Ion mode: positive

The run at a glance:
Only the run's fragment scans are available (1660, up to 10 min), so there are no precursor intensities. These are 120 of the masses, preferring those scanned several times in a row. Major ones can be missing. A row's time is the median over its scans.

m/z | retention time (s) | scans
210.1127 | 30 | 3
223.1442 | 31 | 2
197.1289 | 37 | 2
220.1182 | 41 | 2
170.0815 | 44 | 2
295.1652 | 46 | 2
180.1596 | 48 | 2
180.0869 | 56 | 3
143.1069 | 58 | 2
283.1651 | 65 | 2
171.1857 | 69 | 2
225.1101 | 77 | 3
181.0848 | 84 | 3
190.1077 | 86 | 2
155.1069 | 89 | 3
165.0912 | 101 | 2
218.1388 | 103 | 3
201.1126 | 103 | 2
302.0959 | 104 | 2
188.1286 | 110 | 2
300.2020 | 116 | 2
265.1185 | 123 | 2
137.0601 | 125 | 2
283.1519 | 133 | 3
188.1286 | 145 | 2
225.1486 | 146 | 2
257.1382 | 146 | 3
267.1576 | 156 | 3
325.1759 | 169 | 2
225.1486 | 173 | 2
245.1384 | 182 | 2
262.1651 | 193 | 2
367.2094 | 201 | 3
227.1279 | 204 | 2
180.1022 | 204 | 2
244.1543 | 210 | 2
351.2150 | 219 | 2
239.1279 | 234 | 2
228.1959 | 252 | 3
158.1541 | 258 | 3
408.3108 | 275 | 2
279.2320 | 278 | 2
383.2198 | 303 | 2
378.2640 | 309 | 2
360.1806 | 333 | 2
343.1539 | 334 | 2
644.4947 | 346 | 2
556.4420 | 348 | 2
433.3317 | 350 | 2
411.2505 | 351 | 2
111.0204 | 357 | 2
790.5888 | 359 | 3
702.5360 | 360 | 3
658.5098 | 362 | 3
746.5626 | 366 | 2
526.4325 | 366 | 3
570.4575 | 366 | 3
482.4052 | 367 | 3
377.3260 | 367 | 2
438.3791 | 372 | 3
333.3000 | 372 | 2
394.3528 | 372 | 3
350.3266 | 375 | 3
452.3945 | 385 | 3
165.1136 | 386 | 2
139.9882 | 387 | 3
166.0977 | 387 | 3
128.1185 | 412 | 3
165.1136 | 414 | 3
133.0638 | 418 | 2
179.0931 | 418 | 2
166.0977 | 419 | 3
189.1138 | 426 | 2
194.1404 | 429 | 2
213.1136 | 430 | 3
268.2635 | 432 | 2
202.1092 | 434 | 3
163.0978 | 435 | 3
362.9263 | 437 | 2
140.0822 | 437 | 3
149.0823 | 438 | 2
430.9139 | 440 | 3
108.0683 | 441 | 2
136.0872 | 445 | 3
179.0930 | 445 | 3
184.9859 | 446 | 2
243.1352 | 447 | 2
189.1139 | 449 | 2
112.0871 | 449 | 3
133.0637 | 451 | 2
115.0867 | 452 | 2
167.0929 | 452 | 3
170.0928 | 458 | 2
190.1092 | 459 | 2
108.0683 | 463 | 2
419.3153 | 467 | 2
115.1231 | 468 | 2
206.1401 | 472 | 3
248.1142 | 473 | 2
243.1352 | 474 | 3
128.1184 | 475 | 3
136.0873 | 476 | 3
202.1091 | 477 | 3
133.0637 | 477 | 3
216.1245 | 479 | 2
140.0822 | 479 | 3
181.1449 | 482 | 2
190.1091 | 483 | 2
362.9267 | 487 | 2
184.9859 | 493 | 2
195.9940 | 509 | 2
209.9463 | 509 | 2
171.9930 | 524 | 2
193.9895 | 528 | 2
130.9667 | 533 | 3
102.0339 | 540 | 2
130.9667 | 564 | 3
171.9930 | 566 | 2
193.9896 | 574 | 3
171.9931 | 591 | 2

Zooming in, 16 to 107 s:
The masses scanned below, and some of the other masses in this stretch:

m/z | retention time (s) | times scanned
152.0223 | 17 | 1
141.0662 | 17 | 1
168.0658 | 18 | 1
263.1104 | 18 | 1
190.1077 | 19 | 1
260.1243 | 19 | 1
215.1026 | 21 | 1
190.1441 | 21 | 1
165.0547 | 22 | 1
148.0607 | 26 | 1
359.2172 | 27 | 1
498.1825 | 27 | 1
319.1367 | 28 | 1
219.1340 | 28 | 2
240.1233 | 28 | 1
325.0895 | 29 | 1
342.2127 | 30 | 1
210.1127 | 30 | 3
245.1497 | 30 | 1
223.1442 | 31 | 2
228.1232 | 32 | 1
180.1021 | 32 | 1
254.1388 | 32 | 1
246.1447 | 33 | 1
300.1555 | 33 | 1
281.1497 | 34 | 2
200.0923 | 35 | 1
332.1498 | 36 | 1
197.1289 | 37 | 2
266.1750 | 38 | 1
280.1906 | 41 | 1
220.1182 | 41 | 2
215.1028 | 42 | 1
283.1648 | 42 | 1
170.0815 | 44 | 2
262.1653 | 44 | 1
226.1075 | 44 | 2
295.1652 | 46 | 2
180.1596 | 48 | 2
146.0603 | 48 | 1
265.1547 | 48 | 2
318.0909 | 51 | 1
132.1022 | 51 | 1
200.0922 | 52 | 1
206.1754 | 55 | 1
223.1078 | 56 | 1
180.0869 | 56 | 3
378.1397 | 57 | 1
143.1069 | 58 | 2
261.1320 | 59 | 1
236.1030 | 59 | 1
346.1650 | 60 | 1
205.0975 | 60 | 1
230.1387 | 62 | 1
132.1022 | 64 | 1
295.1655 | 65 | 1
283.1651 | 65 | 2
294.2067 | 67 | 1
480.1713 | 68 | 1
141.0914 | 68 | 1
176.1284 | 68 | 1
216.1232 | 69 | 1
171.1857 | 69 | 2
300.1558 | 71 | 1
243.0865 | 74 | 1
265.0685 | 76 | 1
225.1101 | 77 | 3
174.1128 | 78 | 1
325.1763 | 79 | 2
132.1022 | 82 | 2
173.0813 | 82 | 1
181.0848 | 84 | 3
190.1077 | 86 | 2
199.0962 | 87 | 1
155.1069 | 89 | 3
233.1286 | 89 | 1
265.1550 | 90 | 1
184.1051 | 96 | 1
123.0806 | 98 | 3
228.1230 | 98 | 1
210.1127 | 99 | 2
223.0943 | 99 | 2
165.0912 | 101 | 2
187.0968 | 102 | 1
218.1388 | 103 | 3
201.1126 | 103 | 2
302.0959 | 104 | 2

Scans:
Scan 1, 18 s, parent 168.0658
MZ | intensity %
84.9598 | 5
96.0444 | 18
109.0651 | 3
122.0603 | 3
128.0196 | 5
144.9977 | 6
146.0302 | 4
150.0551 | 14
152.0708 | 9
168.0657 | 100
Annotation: Ion formula C8H10NO3+; adduct and structure open. (p = 1.00).
Peaks: 96.0444 C5H6NO+; 109.0651 C7H9O+; 122.0603 C7H8NO+; 150.0551 C8H8NO2+; 168.0657 precursor

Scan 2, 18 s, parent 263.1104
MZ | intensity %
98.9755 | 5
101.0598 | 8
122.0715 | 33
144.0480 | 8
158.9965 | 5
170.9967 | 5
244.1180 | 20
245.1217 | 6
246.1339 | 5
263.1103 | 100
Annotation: Fragments with one fitting formula: 122.0715 C6H8N3+, 101.0598 C5H9O2+. No confident formula. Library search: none.

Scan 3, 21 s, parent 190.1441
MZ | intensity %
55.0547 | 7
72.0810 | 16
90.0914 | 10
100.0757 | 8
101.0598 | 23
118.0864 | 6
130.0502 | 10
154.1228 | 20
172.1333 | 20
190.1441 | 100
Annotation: Ion C9H20NO3+, likely [M+H]+ of C9H19NO3; structure open. (p = 0.98).
Candidates for C9H19NO3 [M+H]+, with the chance of each: CC(O)C(C)NCCCCC(=O)O (in silico): 0.08; 5-(4-hydroxybutylamino)pentanoic acid, O=C(O)CCCCNCCCCO: 0.07; other: 0.85
Peaks: 55.0547 C4H7+; 72.0810 C4H10N+; 90.0914 C4H12NO+; 100.0757 C5H10NO+; 101.0598 C5H9O2+; 118.0864 C5H12NO2+; 154.1228 C9H16NO+; 172.1333 C9H18NO2+; 190.1441 precursor

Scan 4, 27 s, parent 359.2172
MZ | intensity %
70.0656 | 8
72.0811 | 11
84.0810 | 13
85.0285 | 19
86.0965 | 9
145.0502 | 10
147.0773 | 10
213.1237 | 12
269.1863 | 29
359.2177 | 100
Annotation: Fragments with one fitting formula: 145.0502 C6H9O4+, 86.0965 C5H12N+, 85.0285 C4H5O2+, 84.0810 C5H10N+, 72.0811 C4H10N+, 70.0656 C4H8N+. Commonly read as 86.0965 (leucine or isoleucine immonium), 84.0810 (lysine or pipecolate immonium), 70.0656 (proline immonium), though other structures fit. Ranked ion formulas (unconfirmed): C17H31N2O6+ 0.11. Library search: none.

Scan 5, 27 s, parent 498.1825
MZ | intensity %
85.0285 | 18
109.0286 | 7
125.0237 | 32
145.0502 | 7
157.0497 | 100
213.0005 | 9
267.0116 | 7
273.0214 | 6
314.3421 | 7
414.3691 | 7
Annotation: Ion C19H32NO14+, likely [M+NH4]+ of C19H28O14; structure open. (p = 0.92).
Candidates for C19H28O14 [M+NH4]+, with the chance of each: COc1cc(OC2OC(COC3OC(CO)C(O)C(O)C3O)C(O)C(O)C2O)cc(O)c1O (in silico): 0.09; COc1c(O)cc(OC2OC(COC3OC(CO)C(O)C(O)C3O)C(O)C(O)C2O)cc1O (in silico): 0.04; other: 0.87
Peaks: 85.0285 C4H5O2+; 109.0286 C6H5O2+; 125.0237 C6H5O3+; 145.0502 C6H9O4+; 157.0497 C7H9O4+

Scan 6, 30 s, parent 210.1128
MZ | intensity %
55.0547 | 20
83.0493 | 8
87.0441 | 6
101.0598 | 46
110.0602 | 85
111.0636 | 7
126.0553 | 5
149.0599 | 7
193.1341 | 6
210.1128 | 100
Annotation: Ion formula C11H16NO3+; adduct and structure open. (p = 0.99).
Peaks: 55.0547 C4H7+; 83.0493 C5H7O+; 87.0441 C4H7O2+; 101.0598 C5H9O2+; 110.0602 C6H8NO+; 126.0553 C6H8NO2+; 149.0599 C9H9O2+; 210.1128 precursor

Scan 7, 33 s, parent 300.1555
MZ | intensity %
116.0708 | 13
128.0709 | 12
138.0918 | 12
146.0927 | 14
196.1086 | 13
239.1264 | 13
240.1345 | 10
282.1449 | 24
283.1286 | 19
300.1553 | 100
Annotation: Ion formula C13H22N3O5+; adduct and structure open. (p = 0.99).
Peaks: 116.0708 C5H10NO2+; 128.0709 C6H10NO2+; 138.0918 C8H12NO+; 146.0927 C5H12N3O2+; 196.1086 C9H14N3O2+; 239.1264 C11H17N3O3+•; 240.1345 C11H18N3O3+; 282.1449 C13H20N3O4+; 283.1286 C13H19N2O5+; 300.1553 precursor

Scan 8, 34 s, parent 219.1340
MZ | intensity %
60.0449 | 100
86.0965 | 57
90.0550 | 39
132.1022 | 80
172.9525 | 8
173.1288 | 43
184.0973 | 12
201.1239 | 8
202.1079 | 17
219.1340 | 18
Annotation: Tentative: Serylleucine (C9H18N2O4, [M+H]+), CC(C)CC(NC(=O)C(N)CO)C(=O)O, or a close isomer. Class: Carboxylic acids and derivatives.
Peaks: 60.0449 C2H6NO+; 86.0965 C5H12N+; 90.0550 C3H8NO2+; 132.1022 C6H14NO2+; 173.1288 C8H17N2O2+; 184.0973 C9H14NO3+; 201.1239 C9H17N2O3+; 202.1079 C9H16NO4+; 219.1340 precursor

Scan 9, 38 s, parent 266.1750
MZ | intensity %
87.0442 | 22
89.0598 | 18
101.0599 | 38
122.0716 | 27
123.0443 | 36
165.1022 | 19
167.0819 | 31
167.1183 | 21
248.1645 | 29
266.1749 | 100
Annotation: Tentative composition C15H24NO3+. (p = 0.86).
Peaks: 87.0442 C4H7O2+; 101.0599 C5H9O2+; 123.0443 C7H7O2+; 248.1645 C15H22NO2+; 266.1749 precursor

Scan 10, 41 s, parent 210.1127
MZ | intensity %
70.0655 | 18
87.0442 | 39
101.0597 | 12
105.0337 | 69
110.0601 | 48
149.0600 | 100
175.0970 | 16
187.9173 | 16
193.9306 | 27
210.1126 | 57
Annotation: Ion formula C11H16NO3+; adduct and structure open. (p = 0.93).
Peaks: 70.0655 C4H8N+; 87.0442 C4H7O2+; 101.0597 C5H9O2+; 105.0337 C7H5O+; 110.0601 C6H8NO+; 149.0600 C9H9O2+; 210.1126 precursor

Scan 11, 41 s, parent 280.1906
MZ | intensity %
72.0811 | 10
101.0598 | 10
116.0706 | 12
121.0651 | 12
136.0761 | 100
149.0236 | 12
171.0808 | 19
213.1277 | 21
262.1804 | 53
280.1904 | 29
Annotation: Ion formula C16H26NO3+; adduct and structure open. (p = 0.99).
Peaks: 72.0811 C4H10N+; 101.0598 C5H9O2+; 116.0706 C5H10NO2+; 121.0651 C8H9O+; 136.0761 C8H10NO+; 149.0236 C8H5O3+; 213.1277 C15H17O+; 262.1804 C16H24NO2+; 280.1904 precursor

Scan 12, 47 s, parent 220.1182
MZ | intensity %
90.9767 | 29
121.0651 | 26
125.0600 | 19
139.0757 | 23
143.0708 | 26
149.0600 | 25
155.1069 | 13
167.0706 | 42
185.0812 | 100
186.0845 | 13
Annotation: Ion C9H18NO5+, likely [M+NH4]+ of C9H14O5; structure open. (p = 0.95).
Candidates for C9H14O5 [M+NH4]+, with the chance of each: 3-hydroxy-4-(6-oxooxan-2-yl)butanoic acid, O=C(O)CC(O)CC1CCCC(=O)O1: 0.04; 4-oxononanedioic acid, O=C(O)CCCCC(=O)CCC(=O)O: 0.04; O=C(O)CCC1CCC(CC(=O)O)O1 (in silico): 0.03; other: 0.89
Peaks: 121.0651 C8H9O+; 125.0600 C7H9O2+; 139.0757 C8H11O2+; 143.0708 C7H11O3+; 149.0600 C9H9O2+; 167.0706 C9H11O3+; 185.0812 C9H13O4+

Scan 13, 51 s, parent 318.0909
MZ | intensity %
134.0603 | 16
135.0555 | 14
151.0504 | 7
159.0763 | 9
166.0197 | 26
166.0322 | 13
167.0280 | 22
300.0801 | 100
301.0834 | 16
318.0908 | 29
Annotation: Ion C15H16N3O3S+, likely [M+H]+ of C15H15N3O3S; structure open. (p = 0.85). Class: Benzimidazoles.
Candidates for C15H15N3O3S [M+H]+, with the chance of each: Cc1c(CSc2nc3ccc(O)cc3[nH]2)[nH]cc(CO)c1=O (in silico): 0.10; other: 0.90
Peaks: 134.0603 C8H8NO+; 135.0555 C7H7N2O+; 151.0504 C7H7N2O2+; 159.0763 C6H11N2O3+; 166.0197 C7H6N2OS+•; 166.0322 C8H8NOS+; 167.0280 C7H7N2OS+; 300.0801 C15H14N3O2S+; 318.0908 precursor

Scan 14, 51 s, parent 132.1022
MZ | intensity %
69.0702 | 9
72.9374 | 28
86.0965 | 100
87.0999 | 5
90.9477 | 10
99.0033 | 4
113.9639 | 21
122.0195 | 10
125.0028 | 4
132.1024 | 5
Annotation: Ion C6H14NO2+, likely [M+H]+ of C6H13NO2; structure open. (p = 0.99). Class: Carboxylic acids and derivatives.
Candidates for C6H13NO2 [M+H]+, with the chance of each: Leucine, CC(C)CC(N)C(=O)O: 0.23; Isoleucine, CCC(C)C(N)C(=O)O: 0.12; Norleucine, CCCCC(N)C(=O)O: 0.05; other: 0.60
Peaks: 69.0702 C5H9+; 86.0965 C5H12N+; 132.1024 precursor

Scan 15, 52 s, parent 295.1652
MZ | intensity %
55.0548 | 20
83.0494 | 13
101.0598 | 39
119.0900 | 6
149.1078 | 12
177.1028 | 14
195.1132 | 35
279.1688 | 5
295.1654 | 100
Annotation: Ion formula C15H23N2O4+; adduct and structure open. (p = 0.95).
Peaks: 55.0548 C4H7+; 83.0494 C5H7O+; 101.0598 C5H9O2+; 149.1078 C9H13N2+; 177.1028 C10H13N2O+; 195.1132 C10H15N2O2+; 295.1654 precursor

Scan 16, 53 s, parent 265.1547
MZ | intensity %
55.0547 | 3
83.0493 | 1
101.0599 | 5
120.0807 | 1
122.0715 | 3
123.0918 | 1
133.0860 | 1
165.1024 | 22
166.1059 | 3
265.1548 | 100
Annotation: Ion formula C14H21N2O3+; adduct and structure open. (p = 0.99).
Peaks: 55.0547 C4H7+; 83.0493 C5H7O+; 101.0599 C5H9O2+; 120.0807 C8H10N+; 123.0918 C7H11N2+; 165.1024 C9H13N2O+; 265.1548 precursor

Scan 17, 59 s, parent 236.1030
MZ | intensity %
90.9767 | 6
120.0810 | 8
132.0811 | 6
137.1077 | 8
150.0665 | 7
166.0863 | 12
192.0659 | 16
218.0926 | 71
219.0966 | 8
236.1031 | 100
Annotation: Ion C11H14N3O3+, likely [M+H]+ of C11H13N3O3; structure open. (p = 0.95).
Candidates for C11H13N3O3 [M+H]+, with the chance of each: 4-[(2-oxo-1,3-dihydrobenzimidazol-5-yl)amino]butanoic acid, O=C(O)CCCNc1ccc2[nH]c(=O)[nH]c2c1: 0.49; other: 0.51
Peaks: 120.0810 C8H10N+; 132.0811 C9H10N+; 137.1077 C8H13N2+; 150.0665 C7H8N3O+; 166.0863 C9H12NO2+; 192.0659 C10H10NO3+; 218.0926 C11H12N3O2+; 236.1031 precursor

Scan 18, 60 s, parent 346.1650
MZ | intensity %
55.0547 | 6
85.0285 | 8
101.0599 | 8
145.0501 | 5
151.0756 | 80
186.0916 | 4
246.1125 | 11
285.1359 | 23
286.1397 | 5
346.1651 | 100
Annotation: Tentative composition C19H24NO5+. (p = 0.61).
Peaks: 55.0547 C4H7+; 85.0285 C4H5O2+; 101.0599 C5H9O2+; 145.0501 C6H9O4+; 151.0756 C9H11O2+; 186.0916 C12H12NO+; 246.1125 C14H16NO3+; 285.1359 C17H19NO3+•; 346.1651 precursor

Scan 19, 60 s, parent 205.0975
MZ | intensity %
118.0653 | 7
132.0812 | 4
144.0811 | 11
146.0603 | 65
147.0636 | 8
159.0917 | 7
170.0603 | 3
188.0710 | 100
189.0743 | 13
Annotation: Level 2: Tryptophan | C11H12N2O2 | [M+H]+ | NC(Cc1c[nH]c2ccccc12)C(=O)O Ambiguous: O=C(O)CNCc1c[nH]c2ccccc12 fits too. Compound class: Organoheterocyclic compounds > Indoles and derivatives.
Peaks: 118.0653 C8H8N+; 132.0812 C9H10N+; 144.0811 C10H10N+; 146.0603 C9H8NO+; 159.0917 C10H11N2+; 170.0603 C11H8NO+; 188.0710 C11H10NO2+

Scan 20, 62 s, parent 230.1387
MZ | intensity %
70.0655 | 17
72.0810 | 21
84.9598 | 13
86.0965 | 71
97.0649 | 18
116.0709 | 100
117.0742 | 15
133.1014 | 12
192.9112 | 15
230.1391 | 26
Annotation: Ion formula C11H20NO4+; adduct and structure open. (p = 1.00).
Peaks: 70.0655 C4H8N+; 72.0810 C4H10N+; 86.0965 C5H12N+; 97.0649 C6H9O+; 116.0709 C5H10NO2+; 133.1014 C10H13+; 230.1391 precursor

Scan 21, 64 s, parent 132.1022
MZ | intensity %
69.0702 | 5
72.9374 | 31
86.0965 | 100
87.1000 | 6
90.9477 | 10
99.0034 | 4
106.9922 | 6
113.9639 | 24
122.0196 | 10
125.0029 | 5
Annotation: Ion C6H14NO2+, likely [M+H]+ of C6H13NO2; structure open. (p = 0.99). Class: Carboxylic acids and derivatives.
Candidates for C6H13NO2 [M+H]+, with the chance of each: Leucine, CC(C)CC(N)C(=O)O: 0.23; Isoleucine, CCC(C)C(N)C(=O)O: 0.12; Norleucine, CCCCC(N)C(=O)O: 0.05; other: 0.60
Peaks: 69.0702 C5H9+; 86.0965 C5H12N+

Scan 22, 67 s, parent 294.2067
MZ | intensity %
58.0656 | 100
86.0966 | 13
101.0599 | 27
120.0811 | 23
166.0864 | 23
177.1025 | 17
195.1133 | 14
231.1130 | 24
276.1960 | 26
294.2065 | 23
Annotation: Ion C17H28NO3+, likely [M+H]+ of C17H27NO3; structure open. (p = 0.83).
Candidates for C17H27NO3 [M+H]+, with the chance of each: CC1=C2CCC(C)(O)C2C2OC(=O)C(CN(C)C)C2CC1: 0.38; DMAPT, CC1=CCCC2(C)OC2C2OC(=O)C(CN(C)C)C2CC1: 0.06; CC1=CCC(O)C2(C)CCC3C(CN(C)C)C(=O)OC3C12: 0.05; CCNCC1C(=O)OC2C1CCC(C)=CCCC1(C)OC21: 0.05; other: 0.46
Peaks: 58.0656 C3H8N+; 86.0966 C5H12N+; 101.0599 C5H9O2+; 120.0811 C8H10N+; 166.0864 C9H12NO2+; 276.1960 C17H26NO2+; 294.2065 precursor

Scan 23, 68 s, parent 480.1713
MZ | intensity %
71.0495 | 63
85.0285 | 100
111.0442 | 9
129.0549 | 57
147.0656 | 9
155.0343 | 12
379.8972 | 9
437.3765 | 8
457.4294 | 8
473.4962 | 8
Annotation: Ion C19H30NO13+, likely [M+NH4]+ of C19H26O13; structure open. (p = 0.97). Class: Organooxygen compounds.
Peaks: 71.0495 C4H7O+; 85.0285 C4H5O2+; 111.0442 C6H7O2+; 129.0549 C6H9O3+; 147.0656 C6H11O4+; 155.0343 C7H7O4+

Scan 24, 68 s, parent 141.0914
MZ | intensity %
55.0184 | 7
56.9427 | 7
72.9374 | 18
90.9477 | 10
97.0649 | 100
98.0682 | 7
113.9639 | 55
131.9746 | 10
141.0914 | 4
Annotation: Ion formula C8H13O2+; adduct and structure open. (p = 1.00).
Candidates for C8H12O2 [M+H]+, with the chance of each: ethenyl hex-2-enoate, C=COC(=O)C=CCCC: 0.23; 6-ethenoxyhex-1-en-3-one, C=COCCCC(=O)C=C: 0.07; CCCC=CC(=O)CC=O (in silico): 0.05; 5-oxooct-6-enal, CC=CC(=O)CCCC=O: 0.04; ethenyl 4-methylpent-2-enoate, C=COC(=O)C=CC(C)C: 0.04; other: 0.57
Peaks: 55.0184 C3H3O+; 97.0649 C6H9O+; 141.0914 precursor

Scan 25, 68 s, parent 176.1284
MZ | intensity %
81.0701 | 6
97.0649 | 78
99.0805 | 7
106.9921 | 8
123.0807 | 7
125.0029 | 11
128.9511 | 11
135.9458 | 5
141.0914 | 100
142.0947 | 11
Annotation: Ion C8H18NO3+, likely [M+NH4]+ of C8H14O3; structure open. (p = 0.97).
Candidates for C8H14O3 [M+NH4]+, with the chance of each: 5-ethyl-5-[(1R)-1-hydroxyethyl]oxolan-2-one, CCC1(C(C)O)CCC(=O)O1: 0.05; 4-ethyl-5-oxohexanoic acid, CCC(CCC(=O)O)C(C)=O: 0.05; 6-(1-hydroxyethyl)-5-methyloxan-2-one, CC(O)C1OC(=O)CCC1C: 0.04; other: 0.86
Peaks: 81.0701 C6H9+; 97.0649 C6H9O+; 99.0805 C6H11O+; 123.0807 C8H11O+; 141.0914 C8H13O2+

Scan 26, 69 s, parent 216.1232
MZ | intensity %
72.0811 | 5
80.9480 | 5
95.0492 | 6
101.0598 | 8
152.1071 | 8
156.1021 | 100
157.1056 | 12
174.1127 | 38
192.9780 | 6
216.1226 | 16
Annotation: Ion formula C10H18NO4+; adduct and structure open. (p = 1.00).
Peaks: 72.0811 C4H10N+; 95.0492 C6H7O+; 101.0598 C5H9O2+; 152.1071 C9H14NO+; 156.1021 C8H14NO2+; 174.1127 C8H16NO3+; 216.1226 precursor

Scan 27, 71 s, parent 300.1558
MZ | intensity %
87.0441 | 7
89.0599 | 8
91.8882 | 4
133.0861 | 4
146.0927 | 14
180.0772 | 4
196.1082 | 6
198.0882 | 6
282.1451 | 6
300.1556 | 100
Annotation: Tentative composition C13H22N3O5+. This ion alone may not settle the call. (p = 0.73).
Peaks: 87.0441 C4H7O2+; 89.0599 C4H9O2+; 133.0861 C6H13O3+; 146.0927 C5H12N3O2+; 180.0772 C8H10N3O2+; 196.1082 C9H14N3O2+; 198.0882 C8H12N3O3+; 282.1451 C13H20N3O4+; 300.1556 precursor

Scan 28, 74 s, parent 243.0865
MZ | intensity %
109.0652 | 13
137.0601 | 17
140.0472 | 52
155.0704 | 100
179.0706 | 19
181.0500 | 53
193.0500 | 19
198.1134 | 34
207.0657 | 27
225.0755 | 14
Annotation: Ion C11H15O6+, likely [M+H]+ of C11H14O6; structure open. (p = 0.95). Class: Organooxygen compounds.
Candidates for C11H14O6 [M+H]+, with the chance of each: 2,3-dihydroxy-1-(4-hydroxy-3,5-dimethoxyphenyl)propan-1-one, COc1cc(C(=O)C(O)CO)cc(OC)c1O: 0.44; other: 0.56
Peaks: 109.0652 C7H9O+; 137.0601 C8H9O2+; 140.0472 C7H8O3+•; 155.0704 C8H11O3+; 179.0706 C10H11O3+; 181.0500 C9H9O4+; 193.0500 C10H9O4+; 207.0657 C11H11O4+; 225.0755 C11H13O5+

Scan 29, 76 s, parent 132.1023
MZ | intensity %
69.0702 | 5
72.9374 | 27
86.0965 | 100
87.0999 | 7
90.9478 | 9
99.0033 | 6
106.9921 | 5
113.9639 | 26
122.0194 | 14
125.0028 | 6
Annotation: Ion C6H14NO2+, likely [M+H]+ of C6H13NO2; structure open. (p = 0.99). Class: Carboxylic acids and derivatives.
Candidates for C6H13NO2 [M+H]+, with the chance of each: Leucine, CC(C)CC(N)C(=O)O: 0.23; Isoleucine, CCC(C)C(N)C(=O)O: 0.12; Norleucine, CCCCC(N)C(=O)O: 0.05; other: 0.60
Peaks: 69.0702 C5H9+; 86.0965 C5H12N+

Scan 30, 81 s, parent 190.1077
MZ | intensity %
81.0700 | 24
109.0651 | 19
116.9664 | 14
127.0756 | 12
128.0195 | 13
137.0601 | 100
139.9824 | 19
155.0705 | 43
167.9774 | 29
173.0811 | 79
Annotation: Ion C8H16NO4+, likely [M+NH4]+ of C8H12O4; structure open. (p = 0.94).
Peaks: 81.0700 C6H9+; 109.0651 C7H9O+; 127.0756 C7H11O2+; 137.0601 C8H9O2+; 155.0705 C8H11O3+; 173.0811 C8H13O4+

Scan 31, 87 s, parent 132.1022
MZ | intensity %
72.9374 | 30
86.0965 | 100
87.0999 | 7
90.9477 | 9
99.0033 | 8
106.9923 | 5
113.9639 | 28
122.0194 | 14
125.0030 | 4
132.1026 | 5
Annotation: Ion C6H14NO2+, likely [M+H]+ of C6H13NO2; structure open. (p = 0.99). Class: Carboxylic acids and derivatives.
Candidates for C6H13NO2 [M+H]+, with the chance of each: Leucine, CC(C)CC(N)C(=O)O: 0.23; Isoleucine, CCC(C)C(N)C(=O)O: 0.12; Norleucine, CCCCC(N)C(=O)O: 0.05; other: 0.60
Peaks: 86.0965 C5H12N+; 132.1026 precursor

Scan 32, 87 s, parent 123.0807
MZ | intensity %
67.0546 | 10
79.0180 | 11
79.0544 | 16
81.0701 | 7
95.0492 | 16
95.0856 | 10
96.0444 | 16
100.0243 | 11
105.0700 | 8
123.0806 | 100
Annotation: Ion C8H11O+, likely [M+H]+ of C8H10O; structure open. (p = 0.91).
Peaks: 67.0546 C5H7+; 79.0180 C5H3O+; 79.0544 C6H7+; 81.0701 C6H9+; 95.0492 C6H7O+; 95.0856 C7H11+; 105.0700 C8H9+; 123.0806 precursor

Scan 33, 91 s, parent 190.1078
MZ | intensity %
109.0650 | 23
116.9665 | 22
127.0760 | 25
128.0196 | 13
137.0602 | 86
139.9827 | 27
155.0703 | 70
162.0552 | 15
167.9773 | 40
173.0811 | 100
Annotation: Ion C8H16NO4+, likely [M+NH4]+ of C8H12O4; structure open. (p = 0.94).
Peaks: 109.0650 C7H9O+; 127.0760 C7H11O2+; 137.0602 C8H9O2+; 155.0703 C8H11O3+; 173.0811 C8H13O4+

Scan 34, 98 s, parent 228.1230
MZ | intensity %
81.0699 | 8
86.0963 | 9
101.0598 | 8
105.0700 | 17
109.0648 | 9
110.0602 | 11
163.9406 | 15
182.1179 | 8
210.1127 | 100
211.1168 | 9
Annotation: Ion C11H18NO4+, likely [M+H]+ of C11H17NO4; structure open. (p = 0.92).
Peaks: 81.0699 C6H9+; 86.0963 C5H12N+; 101.0598 C5H9O2+; 105.0700 C8H9+; 109.0648 C7H9O+; 110.0602 C6H8NO+; 182.1179 C10H16NO2+; 210.1127 C11H16NO3+

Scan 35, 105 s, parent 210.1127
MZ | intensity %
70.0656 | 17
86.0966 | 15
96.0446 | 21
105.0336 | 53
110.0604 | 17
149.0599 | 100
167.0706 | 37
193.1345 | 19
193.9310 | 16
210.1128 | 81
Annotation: Ion formula C11H16NO3+; adduct and structure open. (p = 0.98).
Peaks: 70.0656 C4H8N+; 86.0966 C5H12N+; 96.0446 C5H6NO+; 105.0336 C7H5O+; 110.0604 C6H8NO+; 149.0599 C9H9O2+; 167.0706 C9H11O3+; 210.1128 precursor

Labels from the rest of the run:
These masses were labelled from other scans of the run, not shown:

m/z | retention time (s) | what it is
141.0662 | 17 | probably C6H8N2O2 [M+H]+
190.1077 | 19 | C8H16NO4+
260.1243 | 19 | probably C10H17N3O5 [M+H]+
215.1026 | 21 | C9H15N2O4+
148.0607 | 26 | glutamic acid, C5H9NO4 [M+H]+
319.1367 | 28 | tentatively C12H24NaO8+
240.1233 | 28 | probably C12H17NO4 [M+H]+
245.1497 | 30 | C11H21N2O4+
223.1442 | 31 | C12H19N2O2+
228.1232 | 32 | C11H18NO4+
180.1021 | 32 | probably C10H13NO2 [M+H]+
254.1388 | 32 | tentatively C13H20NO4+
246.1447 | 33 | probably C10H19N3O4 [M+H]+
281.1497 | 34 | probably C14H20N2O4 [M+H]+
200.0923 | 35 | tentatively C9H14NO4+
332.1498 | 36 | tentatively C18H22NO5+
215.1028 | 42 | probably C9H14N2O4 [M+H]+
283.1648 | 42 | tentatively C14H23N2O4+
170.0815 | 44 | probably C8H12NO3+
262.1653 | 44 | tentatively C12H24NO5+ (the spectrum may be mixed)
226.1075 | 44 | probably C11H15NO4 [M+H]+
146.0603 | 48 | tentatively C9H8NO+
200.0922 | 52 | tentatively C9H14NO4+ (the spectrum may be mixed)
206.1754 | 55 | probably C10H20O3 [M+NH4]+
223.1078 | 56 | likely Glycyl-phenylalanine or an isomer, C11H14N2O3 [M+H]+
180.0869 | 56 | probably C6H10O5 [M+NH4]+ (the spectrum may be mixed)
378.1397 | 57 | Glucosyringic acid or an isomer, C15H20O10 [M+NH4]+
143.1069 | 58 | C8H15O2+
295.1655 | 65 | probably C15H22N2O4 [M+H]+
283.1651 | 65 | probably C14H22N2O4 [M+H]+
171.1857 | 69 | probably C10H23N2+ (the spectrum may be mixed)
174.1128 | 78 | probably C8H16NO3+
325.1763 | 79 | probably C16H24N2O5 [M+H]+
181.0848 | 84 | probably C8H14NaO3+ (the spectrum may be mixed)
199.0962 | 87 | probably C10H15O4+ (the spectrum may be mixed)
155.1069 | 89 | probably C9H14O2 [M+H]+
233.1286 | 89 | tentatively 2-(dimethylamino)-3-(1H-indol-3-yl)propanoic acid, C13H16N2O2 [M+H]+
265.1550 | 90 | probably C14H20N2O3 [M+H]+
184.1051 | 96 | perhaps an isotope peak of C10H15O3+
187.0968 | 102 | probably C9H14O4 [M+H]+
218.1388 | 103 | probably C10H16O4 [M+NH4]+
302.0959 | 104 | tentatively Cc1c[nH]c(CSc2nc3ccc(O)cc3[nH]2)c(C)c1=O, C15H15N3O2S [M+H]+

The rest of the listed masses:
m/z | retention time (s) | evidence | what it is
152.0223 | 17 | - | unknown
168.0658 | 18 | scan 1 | C8H10NO3+
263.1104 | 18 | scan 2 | unknown
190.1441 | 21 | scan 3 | probably C9H19NO3 [M+H]+
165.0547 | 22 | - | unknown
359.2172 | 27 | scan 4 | unknown
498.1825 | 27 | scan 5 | probably C19H28O14 [M+NH4]+
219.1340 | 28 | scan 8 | tentatively Serylleucine or an isomer, C9H18N2O4 [M+H]+
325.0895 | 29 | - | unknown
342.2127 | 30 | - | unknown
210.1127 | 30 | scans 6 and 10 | C11H16NO3+
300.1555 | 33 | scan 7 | C13H22N3O5+
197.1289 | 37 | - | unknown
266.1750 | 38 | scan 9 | tentatively C15H24NO3+
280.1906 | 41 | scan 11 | C16H26NO3+
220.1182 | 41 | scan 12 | probably C9H14O5 [M+NH4]+
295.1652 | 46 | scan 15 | C15H23N2O4+
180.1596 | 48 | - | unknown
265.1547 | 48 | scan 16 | C14H21N2O3+
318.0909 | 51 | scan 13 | probably C15H15N3O3S [M+H]+
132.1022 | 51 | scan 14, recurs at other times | probably C6H13NO2 [M+H]+ (perhaps background, or a peak's tail)
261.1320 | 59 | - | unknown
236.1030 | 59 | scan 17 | probably C11H13N3O3 [M+H]+
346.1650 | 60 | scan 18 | tentatively C19H24NO5+
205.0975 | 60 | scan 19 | putatively Tryptophan or an isomer, C11H12N2O2 [M+H]+
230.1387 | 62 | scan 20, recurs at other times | C11H20NO4+ (perhaps background, or a peak's tail)
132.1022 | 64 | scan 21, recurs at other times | probably C6H13NO2 [M+H]+ (perhaps background, or a peak's tail)
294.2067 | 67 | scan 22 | probably C17H27NO3 [M+H]+
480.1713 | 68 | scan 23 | probably C19H26O13 [M+NH4]+
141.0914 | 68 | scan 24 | C8H13O2+
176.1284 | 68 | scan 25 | probably C8H14O3 [M+NH4]+
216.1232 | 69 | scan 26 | C10H18NO4+
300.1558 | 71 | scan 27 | tentatively C13H22N3O5+
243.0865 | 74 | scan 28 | probably C11H14O6 [M+H]+
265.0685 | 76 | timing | probably [M+Na]+ of the molecule that gives 243.0865 (C11H14O6)
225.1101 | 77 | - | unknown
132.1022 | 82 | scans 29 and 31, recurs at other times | probably C6H13NO2 [M+H]+ (perhaps background, or a peak's tail)
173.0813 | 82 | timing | probably [M+H]+ of the molecule that gives 190.1077 (C8H12O4)
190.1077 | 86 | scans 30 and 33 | probably C8H12O4 [M+NH4]+
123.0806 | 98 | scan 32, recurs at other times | probably C8H10O [M+H]+ (perhaps background, or a peak's tail)
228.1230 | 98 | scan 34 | probably C11H17NO4 [M+H]+
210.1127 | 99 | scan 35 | C11H16NO3+
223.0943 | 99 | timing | probably [M+Na]+ of the molecule that gives 218.1388 (C10H16O4)
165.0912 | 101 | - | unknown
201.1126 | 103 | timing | probably [M+H]+ of the molecule that gives 218.1388 (C10H16O4)

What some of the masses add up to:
- At 74 s, 2 masses probably come from one molecule, C11H14O6: 243.0865 [M+H]+ and 265.0685 [M+Na]+.
- At 86 s, 2 masses probably come from one molecule, C8H12O4: 190.1077 [M+NH4]+ and 173.0813 [M+H]+.
- At 103 s, 3 masses probably come from one molecule, C10H16O4: 218.1388 [M+NH4]+, 201.1126 [M+H]+ and 223.0943 [M+Na]+.